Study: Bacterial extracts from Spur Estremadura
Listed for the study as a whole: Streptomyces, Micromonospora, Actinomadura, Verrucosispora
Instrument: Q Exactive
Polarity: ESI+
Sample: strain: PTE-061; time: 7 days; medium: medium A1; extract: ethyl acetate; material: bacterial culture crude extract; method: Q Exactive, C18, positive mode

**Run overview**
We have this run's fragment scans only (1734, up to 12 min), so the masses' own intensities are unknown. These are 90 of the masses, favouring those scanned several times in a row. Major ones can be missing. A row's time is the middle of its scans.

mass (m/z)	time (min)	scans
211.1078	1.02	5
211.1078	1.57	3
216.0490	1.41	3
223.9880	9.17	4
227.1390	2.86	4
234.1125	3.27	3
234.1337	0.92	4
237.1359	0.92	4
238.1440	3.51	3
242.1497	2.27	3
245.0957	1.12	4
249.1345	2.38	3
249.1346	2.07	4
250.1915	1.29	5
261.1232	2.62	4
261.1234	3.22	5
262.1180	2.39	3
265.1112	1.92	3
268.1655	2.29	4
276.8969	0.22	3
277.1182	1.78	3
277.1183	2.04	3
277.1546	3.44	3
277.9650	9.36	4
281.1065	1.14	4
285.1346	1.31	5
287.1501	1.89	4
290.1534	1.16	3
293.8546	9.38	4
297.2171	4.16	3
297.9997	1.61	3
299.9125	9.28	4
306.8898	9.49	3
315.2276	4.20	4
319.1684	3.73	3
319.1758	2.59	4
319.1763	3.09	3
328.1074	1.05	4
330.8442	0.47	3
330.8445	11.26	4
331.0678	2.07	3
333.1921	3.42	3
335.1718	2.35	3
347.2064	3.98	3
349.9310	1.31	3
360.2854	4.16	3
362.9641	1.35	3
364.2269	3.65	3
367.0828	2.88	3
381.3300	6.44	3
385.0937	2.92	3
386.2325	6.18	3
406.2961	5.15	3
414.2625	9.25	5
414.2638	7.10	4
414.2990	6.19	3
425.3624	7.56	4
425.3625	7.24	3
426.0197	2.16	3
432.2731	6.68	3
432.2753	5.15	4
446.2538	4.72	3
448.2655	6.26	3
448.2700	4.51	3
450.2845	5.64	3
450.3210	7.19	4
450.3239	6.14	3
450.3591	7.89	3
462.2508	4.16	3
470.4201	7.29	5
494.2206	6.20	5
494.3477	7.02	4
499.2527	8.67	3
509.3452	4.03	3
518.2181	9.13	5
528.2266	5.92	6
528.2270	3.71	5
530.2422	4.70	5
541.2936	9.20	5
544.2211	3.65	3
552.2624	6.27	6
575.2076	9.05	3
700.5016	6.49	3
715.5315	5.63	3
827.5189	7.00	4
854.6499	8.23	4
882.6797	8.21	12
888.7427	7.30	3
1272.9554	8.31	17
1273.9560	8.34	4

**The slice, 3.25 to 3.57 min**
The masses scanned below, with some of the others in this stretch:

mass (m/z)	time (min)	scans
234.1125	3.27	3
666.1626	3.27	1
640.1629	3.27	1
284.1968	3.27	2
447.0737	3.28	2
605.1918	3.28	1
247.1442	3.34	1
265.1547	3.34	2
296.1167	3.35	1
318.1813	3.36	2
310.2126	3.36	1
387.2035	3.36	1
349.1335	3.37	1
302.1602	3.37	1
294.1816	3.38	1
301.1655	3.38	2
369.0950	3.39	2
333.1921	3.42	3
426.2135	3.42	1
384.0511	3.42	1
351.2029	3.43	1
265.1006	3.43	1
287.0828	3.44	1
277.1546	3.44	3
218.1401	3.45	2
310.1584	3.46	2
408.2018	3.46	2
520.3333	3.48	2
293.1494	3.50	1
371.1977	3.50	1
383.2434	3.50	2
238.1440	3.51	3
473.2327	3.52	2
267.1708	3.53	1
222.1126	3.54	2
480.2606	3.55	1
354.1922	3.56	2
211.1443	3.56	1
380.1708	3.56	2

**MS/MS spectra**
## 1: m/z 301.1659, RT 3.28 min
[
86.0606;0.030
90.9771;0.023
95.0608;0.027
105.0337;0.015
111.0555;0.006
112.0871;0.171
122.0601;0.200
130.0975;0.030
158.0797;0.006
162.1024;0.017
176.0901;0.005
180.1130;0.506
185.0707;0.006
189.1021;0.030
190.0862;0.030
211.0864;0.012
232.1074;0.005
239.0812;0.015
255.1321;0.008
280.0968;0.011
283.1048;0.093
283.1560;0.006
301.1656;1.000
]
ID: Best ion formula, uncertain: C16H21N4O2+. Confidence 0.69.
Peak formulas, by exact mass:
301.1656 = C16H21N4O2+ (precursor)
190.0862 = C11H12NO2+ loss of C5H9N3
189.1021 = C11H13N2O+ loss of C5H8N2O
180.1130 = C9H14N3O+ loss of C7H7NO
130.0975 = C5H12N3O+ loss of C11H9NO
122.0601 = C7H8NO+ loss of C9H13N3O
112.0871 = C5H10N3+ loss of C11H11NO2
95.0608 = C5H7N2+
86.0606 = C4H8NO+

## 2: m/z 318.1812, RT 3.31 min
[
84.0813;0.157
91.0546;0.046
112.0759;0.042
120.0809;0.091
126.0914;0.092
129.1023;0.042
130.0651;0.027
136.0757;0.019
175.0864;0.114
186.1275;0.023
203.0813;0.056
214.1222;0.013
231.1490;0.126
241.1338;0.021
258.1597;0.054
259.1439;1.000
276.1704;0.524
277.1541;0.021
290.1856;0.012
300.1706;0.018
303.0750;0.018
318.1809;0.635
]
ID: Composition C17H24N3O3+; not identified further. Confidence 1.00. Likely class: Carboxylic acids and derivatives.
Peak formulas, by exact mass:
318.1809 = C17H24N3O3+ (precursor)
276.1704 = C15H22N3O2+ loss of C2H2O
259.1439 = C15H19N2O2+ loss of C2H5NO
258.1597 = C15H20N3O+ loss of C2H4O2
231.1490 = C14H19N2O+ loss of C3H5NO2
203.0813 = C11H11N2O2+ loss of C6H13NO
175.0864 = C10H11N2O+ loss of C7H13NO2
129.1023 = C6H13N2O+ loss of C11H11NO2
126.0914 = C7H12NO+ loss of C10H12N2O2
120.0809 = C8H10N+ loss of C9H14N2O3
112.0759 = C6H10NO+
91.0546 = C7H7+
84.0813 = C5H10N+

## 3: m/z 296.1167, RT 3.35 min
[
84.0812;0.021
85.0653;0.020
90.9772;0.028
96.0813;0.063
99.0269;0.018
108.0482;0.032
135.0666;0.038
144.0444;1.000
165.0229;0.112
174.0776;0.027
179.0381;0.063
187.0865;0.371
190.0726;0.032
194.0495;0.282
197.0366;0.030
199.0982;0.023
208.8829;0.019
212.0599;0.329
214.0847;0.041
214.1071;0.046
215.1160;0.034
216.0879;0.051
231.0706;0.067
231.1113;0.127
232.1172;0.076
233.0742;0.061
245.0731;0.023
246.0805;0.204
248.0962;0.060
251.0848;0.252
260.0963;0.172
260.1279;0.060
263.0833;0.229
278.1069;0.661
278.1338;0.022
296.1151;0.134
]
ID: Best ion formula, uncertain: C12H18N5O2S+. Confidence 0.81.
Peak formulas, by exact mass:
296.1151 = C12H18N5O2S+ (precursor)
278.1069 = C12H16N5OS+ loss of H2O
263.0833 = C11H13N5OS+•
260.0963 = C12H14N5S+ loss of 2 H2O
248.0962 = C11H14N5S+ loss of CH4O2
246.0805 = C11H12N5S+
231.1113 = C11H13N5O+•
231.0706 = C11H11N4S+
216.0879 = C10H10N5O+
212.0599 = C7H10N5OS+ loss of C5H8O
194.0495 = C7H8N5S+ loss of C5H10O2
187.0865 = C11H11N2O+ loss of CH7N3OS
179.0381 = C7H7N4S+ loss of C5H11NO2
165.0229 = C6H5N4S+ loss of C6H13NO2
144.0444 = C9H6NO+ loss of C3H12N4OS
96.0813 = C6H10N+

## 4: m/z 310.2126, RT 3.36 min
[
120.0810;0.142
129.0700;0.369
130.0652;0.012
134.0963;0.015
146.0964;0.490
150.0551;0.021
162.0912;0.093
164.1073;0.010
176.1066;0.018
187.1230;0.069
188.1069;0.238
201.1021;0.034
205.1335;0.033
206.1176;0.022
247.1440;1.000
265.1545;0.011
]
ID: Best ion formula, uncertain: C16H28N3O3+. Confidence 0.60.
Peak formulas, by exact mass:
247.1440 = C14H19N2O2+
162.0912 = C10H12NO+ loss of C6H16N2O2
146.0964 = C10H12N+ loss of C6H16N2O3
129.0700 = C10H9+
120.0810 = C8H10N+ loss of C8H18N2O3

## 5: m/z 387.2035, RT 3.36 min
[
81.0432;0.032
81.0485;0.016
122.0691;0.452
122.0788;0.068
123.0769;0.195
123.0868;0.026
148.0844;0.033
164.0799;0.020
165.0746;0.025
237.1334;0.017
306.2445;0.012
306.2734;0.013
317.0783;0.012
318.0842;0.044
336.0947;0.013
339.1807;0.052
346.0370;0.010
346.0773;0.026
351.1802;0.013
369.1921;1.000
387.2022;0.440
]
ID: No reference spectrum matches. Formula candidates: C20H27N4O4+, score 0.25. Mass differences fit H2O to 369.1921.

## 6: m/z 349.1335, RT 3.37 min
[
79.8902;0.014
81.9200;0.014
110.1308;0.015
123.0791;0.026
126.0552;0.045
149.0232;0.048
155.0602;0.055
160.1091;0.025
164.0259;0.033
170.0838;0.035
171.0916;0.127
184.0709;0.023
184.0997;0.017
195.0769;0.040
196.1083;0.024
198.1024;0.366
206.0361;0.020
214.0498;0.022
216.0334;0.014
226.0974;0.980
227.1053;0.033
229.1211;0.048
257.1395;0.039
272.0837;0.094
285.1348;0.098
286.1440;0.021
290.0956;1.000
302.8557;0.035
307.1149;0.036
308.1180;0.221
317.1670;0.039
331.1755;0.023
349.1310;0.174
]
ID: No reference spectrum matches. Formula candidates: C16H21N4O3S+, score 0.14. Small ions: 171.0916 C11H11N2+.

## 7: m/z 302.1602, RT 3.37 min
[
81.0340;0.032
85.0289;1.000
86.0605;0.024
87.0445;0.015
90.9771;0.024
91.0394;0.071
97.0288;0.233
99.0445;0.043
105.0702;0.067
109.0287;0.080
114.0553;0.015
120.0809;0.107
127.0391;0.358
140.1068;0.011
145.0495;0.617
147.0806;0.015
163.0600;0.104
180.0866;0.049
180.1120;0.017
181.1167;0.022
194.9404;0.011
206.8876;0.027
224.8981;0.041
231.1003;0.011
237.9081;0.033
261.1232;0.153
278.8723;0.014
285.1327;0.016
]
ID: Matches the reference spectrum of Phenylethyl 2-Glucoside. Formula C14H20O6, ion [M+NH4]+, structure C1(O)C(CO)OC(OCCc2ccccc2)C(O)C1O. A positional isomer or stereoisomer could give the same spectrum.
Peak formulas, by exact mass:
285.1327 = C14H21O6+ loss of NH3
180.0866 = C6H14NO5+ loss of C8H10O
163.0600 = C6H11O5+ loss of C8H13NO
147.0806 = C10H11O+
145.0495 = C6H9O4+ loss of C8H15NO2
140.1068 = C8H14NO+ loss of C6H10O5
127.0391 = C6H7O3+ loss of C8H17NO3
109.0287 = C6H5O2+ loss of C8H19NO4
105.0702 = C8H9+ loss of C6H15NO6
99.0445 = C5H7O2+
97.0288 = C5H5O2+
91.0394 = C3H7O3+
87.0445 = C4H7O2+
85.0289 = C4H5O2+
81.0340 = C5H5O+

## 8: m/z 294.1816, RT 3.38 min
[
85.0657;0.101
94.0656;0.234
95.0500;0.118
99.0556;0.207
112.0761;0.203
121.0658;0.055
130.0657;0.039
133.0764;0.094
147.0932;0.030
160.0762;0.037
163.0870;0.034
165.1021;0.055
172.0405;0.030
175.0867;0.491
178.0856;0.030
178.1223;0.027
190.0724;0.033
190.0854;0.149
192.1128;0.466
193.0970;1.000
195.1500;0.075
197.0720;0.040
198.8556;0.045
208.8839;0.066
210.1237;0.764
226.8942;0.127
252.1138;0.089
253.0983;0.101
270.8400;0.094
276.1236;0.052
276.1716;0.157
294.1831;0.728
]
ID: Ion C15H24N3O3+, likely [M+H]+ of C15H23N3O3; structure open. Confidence 0.83.
Peak formulas, by exact mass:
294.1831 = C15H24N3O3+ (precursor)
276.1716 = C15H22N3O2+ loss of H2O
210.1237 = C10H16N3O2+ loss of C5H8O
195.1500 = C11H19N2O+ loss of C4H5NO2
193.0970 = C10H13N2O2+ loss of C5H11NO
192.1128 = C10H14N3O+ loss of C5H10O2
175.0867 = C10H11N2O+ loss of C5H13NO2
165.1021 = C9H13N2O+ loss of C6H11NO2
133.0764 = C8H9N2+ loss of C7H15NO3
121.0658 = C8H9O+ loss of C7H15N3O2
112.0761 = C6H10NO+ loss of C9H14N2O2
99.0556 = C4H7N2O+ loss of C11H17NO2
95.0500 = C6H7O+ loss of C9H17N3O2
94.0656 = C6H8N+
85.0657 = C5H9O+

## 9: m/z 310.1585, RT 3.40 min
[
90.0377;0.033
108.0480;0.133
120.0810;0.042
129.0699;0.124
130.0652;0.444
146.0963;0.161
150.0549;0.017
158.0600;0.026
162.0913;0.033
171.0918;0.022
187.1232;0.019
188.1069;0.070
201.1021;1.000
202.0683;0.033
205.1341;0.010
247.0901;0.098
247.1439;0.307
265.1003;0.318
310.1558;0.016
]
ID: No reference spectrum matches. Formula candidates: C15H24N3O2S+, score 0.85. The first would be C15H23N3O2S as [M+H]+. Assuming C15H24N3O2S+: peaks explained: 265.1003 C13H17N2O2S+, 247.1439 C14H19N2O2+, 247.0901 C13H15N2OS+, 201.1021 C12H13N2O+, 188.1069 C12H14NO+, 146.0963 C10H12N+, 130.0652 C9H8N+, 129.0699 C10H9+, 120.0810 C8H10N+, 108.0480 C3H10NOS+. Mass differences fit C2H7N to 265.1003.

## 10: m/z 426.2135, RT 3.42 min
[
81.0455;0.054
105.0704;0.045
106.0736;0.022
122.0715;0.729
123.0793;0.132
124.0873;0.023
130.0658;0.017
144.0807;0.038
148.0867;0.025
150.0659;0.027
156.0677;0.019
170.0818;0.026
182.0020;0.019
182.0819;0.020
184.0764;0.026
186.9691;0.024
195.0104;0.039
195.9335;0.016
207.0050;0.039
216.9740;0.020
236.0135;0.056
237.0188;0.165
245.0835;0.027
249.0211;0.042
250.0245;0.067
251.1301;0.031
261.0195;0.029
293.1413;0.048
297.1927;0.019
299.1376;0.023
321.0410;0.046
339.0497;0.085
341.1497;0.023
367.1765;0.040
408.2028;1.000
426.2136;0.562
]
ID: Best ion formula, uncertain: C22H28N5O4+. Confidence 0.87.
Peak formulas, by exact mass:
426.2136 = C22H28N5O4+ (precursor)
408.2028 = C22H26N5O3+ loss of H2O
123.0793 = C6H9N3+•
122.0715 = C6H8N3+
105.0704 = C8H9+
81.0455 = C4H5N2+

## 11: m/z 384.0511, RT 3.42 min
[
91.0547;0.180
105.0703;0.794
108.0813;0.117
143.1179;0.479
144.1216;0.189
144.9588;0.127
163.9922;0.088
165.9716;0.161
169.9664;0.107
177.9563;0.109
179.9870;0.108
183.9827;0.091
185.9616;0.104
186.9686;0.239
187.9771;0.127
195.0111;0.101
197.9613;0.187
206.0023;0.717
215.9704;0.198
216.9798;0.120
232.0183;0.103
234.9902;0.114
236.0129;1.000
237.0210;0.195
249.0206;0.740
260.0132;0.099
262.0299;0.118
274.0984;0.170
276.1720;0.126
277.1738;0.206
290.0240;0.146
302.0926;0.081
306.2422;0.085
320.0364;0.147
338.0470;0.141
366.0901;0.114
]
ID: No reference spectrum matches. No formula scored well. Mass differences fit CH2O2 to 338.0470, CH2O2 + H2O to 320.0364. Small ions: 143.1179 C7H15N2O+, 108.0813 C7H10N+, 105.0703 C8H9+, 91.0547 C7H7+. Often a marker: 91.0547 (benzyl or tropylium); isomers are possible.

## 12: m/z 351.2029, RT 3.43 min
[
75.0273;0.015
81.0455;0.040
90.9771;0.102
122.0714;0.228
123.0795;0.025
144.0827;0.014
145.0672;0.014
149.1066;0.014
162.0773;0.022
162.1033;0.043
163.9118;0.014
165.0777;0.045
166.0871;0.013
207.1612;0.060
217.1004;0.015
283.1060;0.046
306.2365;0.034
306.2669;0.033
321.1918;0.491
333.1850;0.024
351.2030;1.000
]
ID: Best ion formula, uncertain: C17H27N4O4+. This ion alone may not settle the call. Confidence 0.85.
Peak formulas, by exact mass:
351.2030 = C17H27N4O4+ (precursor)
321.1918 = C16H25N4O3+ loss of CH2O
207.1612 = C11H19N4+ loss of C6H8O4
165.0777 = C7H9N4O+ loss of C10H18O3
162.1033 = C9H12N3+ loss of C8H15NO4
122.0714 = C6H8N3+
81.0455 = C4H5N2+

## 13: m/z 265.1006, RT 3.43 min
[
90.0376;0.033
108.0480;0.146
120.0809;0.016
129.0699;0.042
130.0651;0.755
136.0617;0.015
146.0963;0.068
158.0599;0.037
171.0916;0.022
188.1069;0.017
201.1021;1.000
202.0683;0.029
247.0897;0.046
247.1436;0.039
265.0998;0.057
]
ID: Composition C13H17N2O2S+; not identified further. Confidence 1.00.
Peak formulas, by exact mass:
265.0998 = C13H17N2O2S+ (precursor)
247.0897 = C13H15N2OS+ loss of H2O
201.1021 = C12H13N2O+ loss of CH4OS
146.0963 = C10H12N+ loss of C3H5NO2S
130.0651 = C9H8N+ loss of C4H9NO2S
129.0699 = C10H9+ loss of C3H8N2O2S
108.0480 = C3H10NOS+ loss of C10H7NO

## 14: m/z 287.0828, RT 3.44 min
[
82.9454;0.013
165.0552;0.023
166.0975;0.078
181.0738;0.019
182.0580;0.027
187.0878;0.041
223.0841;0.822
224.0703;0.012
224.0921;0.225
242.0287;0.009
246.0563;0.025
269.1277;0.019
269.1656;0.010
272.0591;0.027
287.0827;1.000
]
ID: [M+Na]+ of C13H16N2O2S; best candidate, uncertain: 2-(1H-indol-3-yl)-N-(2-methylsulfinylethyl)acetamide, CS(=O)CCNC(=O)Cc1c[nH]c2ccccc12. This ion alone may not settle the call. Confidence 0.69.
Peak formulas, by exact mass:
287.0827 = C13H16N2NaO2S+ (precursor)
224.0921 = C12H13N2NaO+•
223.0841 = C12H12N2NaO+ loss of CH4OS

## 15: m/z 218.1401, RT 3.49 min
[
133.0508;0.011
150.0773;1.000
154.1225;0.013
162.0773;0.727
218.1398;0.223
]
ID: [M+H]+ of C11H15N5; best candidate, uncertain: 9-methyl-N-(3-methylbut-2-enyl)purin-6-amine, CC(C)=CCNc1ncnc2c1ncn2C. Confidence 0.51.
Structure candidates for C11H15N5 [M+H]+, most likely first:
0.51 9-methyl-N-(3-methylbut-2-enyl)purin-6-amine, CC(C)=CCNc1ncnc2c1ncn2C
0.07 CC(C)=CCNc1ncnc2c1cnn2C
0.07 7-methyl-N-(3-methylbut-2-enyl)purin-6-amine, CC(C)=CCNc1ncnc2ncn(C)c12
0.35 other
Peak formulas, by exact mass:
218.1398 = C11H16N5+ (precursor)
162.0773 = C7H8N5+ loss of C4H8
150.0773 = C6H8N5+ loss of C5H8

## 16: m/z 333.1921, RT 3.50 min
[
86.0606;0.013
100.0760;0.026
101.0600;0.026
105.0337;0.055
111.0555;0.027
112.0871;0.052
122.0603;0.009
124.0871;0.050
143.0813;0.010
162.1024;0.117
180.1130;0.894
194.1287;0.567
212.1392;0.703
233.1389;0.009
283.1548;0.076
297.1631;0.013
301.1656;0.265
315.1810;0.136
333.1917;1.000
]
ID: Ion C17H25N4O3+, likely [M+H]+ of C17H24N4O3; structure open. Confidence 0.74.
Peak formulas, by exact mass:
333.1917 = C17H25N4O3+ (precursor)
315.1810 = C17H23N4O2+ loss of H2O
301.1656 = C16H21N4O2+ loss of CH4O
283.1548 = C16H19N4O+
212.1392 = C10H18N3O2+ loss of C7H7NO
194.1287 = C10H16N3O+ loss of C7H9NO2
180.1130 = C9H14N3O+ loss of C8H11NO2
162.1024 = C9H12N3+ loss of C8H13NO3
124.0871 = C6H10N3+
112.0871 = C5H10N3+
105.0337 = C7H5O+

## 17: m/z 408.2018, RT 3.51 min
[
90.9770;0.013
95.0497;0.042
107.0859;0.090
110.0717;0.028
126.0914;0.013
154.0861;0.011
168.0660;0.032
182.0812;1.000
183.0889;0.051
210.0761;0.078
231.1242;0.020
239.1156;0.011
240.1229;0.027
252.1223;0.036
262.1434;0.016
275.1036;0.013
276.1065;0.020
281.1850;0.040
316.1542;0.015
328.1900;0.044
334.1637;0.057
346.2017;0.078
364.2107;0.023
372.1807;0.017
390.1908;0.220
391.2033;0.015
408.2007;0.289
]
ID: Best ion formula, uncertain: C21H30NO7+. Confidence 0.81.
Peak formulas, by exact mass:
408.2007 = C21H30NO7+ (precursor)
390.1908 = C21H28NO6+ loss of H2O
346.2017 = C20H28NO4+ loss of CH2O3
334.1637 = C18H24NO5+ loss of C3H6O2
328.1900 = C20H26NO3+ loss of CH4O4
210.0761 = C10H12NO4+ loss of C11H18O3
182.0812 = C9H12NO3+
107.0859 = C8H11+
95.0497 = C6H7O+

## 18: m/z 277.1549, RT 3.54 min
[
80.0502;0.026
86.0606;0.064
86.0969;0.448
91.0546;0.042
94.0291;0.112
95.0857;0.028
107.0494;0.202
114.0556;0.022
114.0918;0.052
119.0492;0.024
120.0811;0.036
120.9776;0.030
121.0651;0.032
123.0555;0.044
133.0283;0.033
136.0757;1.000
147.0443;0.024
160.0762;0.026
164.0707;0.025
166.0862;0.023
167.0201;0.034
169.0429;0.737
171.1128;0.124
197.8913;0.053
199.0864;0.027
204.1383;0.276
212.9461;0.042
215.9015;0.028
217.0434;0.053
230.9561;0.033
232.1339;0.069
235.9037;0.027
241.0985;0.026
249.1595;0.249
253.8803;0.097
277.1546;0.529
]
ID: Tentatively Cyclo(Tyr-Leu), CC(C)CC1NC(=O)C(Cc2ccc(O)cc2)NC1=O or a related isomer (C15H20N2O3, [M+H]+). Confidence 0.55.
Structure candidates for C15H20N2O3 [M+H]+, most likely first:
0.36 Cyclo(Tyr-Leu), CC(C)CC1NC(=O)C(Cc2ccc(O)cc2)NC1=O
0.12 CCC(C)C1NC(=O)C(Cc2ccc(O)cc2)NC1=O
0.52 other
Peak formulas, by exact mass:
277.1546 = C15H21N2O3+ (precursor)
249.1595 = C14H21N2O2+ loss of CO
232.1339 = C14H18NO2+ loss of CH3NO
204.1383 = C13H18NO+ loss of C2H3NO2
171.1128 = C8H15N2O2+ loss of C7H6O
136.0757 = C8H10NO+ loss of C7H11NO2
123.0555 = C6H7N2O+ loss of C9H14O2
114.0918 = C6H12NO+ loss of C9H9NO2
107.0494 = C7H7O+ loss of C8H14N2O2
94.0291 = C5H4NO+ loss of C10H17NO2
91.0546 = C7H7+ loss of C8H14N2O3
86.0969 = C5H12N+ loss of C10H9NO3
86.0606 = C4H8NO+ loss of C11H13NO2

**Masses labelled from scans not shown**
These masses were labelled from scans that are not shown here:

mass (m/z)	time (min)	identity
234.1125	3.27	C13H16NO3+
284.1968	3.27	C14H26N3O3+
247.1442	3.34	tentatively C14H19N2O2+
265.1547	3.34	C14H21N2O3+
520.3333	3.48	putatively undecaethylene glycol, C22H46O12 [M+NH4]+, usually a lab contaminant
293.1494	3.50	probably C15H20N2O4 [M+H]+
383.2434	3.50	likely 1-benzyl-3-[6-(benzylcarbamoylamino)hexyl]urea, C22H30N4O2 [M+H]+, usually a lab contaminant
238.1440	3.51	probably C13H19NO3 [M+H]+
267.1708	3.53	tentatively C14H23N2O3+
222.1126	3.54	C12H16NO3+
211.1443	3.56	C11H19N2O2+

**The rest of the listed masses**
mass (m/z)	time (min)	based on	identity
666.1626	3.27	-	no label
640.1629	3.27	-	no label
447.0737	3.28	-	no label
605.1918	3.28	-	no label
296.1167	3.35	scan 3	tentatively C12H18N5O2S+
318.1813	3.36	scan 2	C17H24N3O3+
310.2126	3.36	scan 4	tentatively C16H28N3O3+
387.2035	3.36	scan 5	no label
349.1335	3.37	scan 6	no label
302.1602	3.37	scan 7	putatively Phenylethyl 2-Glucoside or an isomer, C14H20O6 [M+NH4]+
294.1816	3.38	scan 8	probably C15H23N3O3 [M+H]+
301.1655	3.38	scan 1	tentatively C16H21N4O2+
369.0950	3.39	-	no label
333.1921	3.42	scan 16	probably C17H24N4O3 [M+H]+
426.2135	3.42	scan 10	tentatively C22H28N5O4+
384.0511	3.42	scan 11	no label
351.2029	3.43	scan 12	tentatively C17H27N4O4+
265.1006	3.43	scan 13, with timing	probably [M+H]+ of the molecule that gives 287.0828 (C13H16N2O2S)
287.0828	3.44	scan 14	tentatively 2-(1H-indol-3-yl)-N-(2-methylsulfinylethyl)acetamide, C13H16N2O2S [M+Na]+
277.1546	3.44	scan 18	tentatively Cyclo(Tyr-Leu) or an isomer, C15H20N2O3 [M+H]+
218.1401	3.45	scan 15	tentatively 9-methyl-N-(3-methylbut-2-enyl)purin-6-amine, C11H15N5 [M+H]+
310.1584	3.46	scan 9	no label
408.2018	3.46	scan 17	tentatively C21H30NO7+
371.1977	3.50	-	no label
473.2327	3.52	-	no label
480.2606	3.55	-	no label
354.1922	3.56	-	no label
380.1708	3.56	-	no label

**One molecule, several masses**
- At 3.44 min, 2 masses probably come from one molecule, tentatively 2-(1H-indol-3-yl)-N-(2-methylsulfinylethyl)acetamide (C13H16N2O2S): 287.0828 [M+Na]+ and 265.1006 [M+H]+.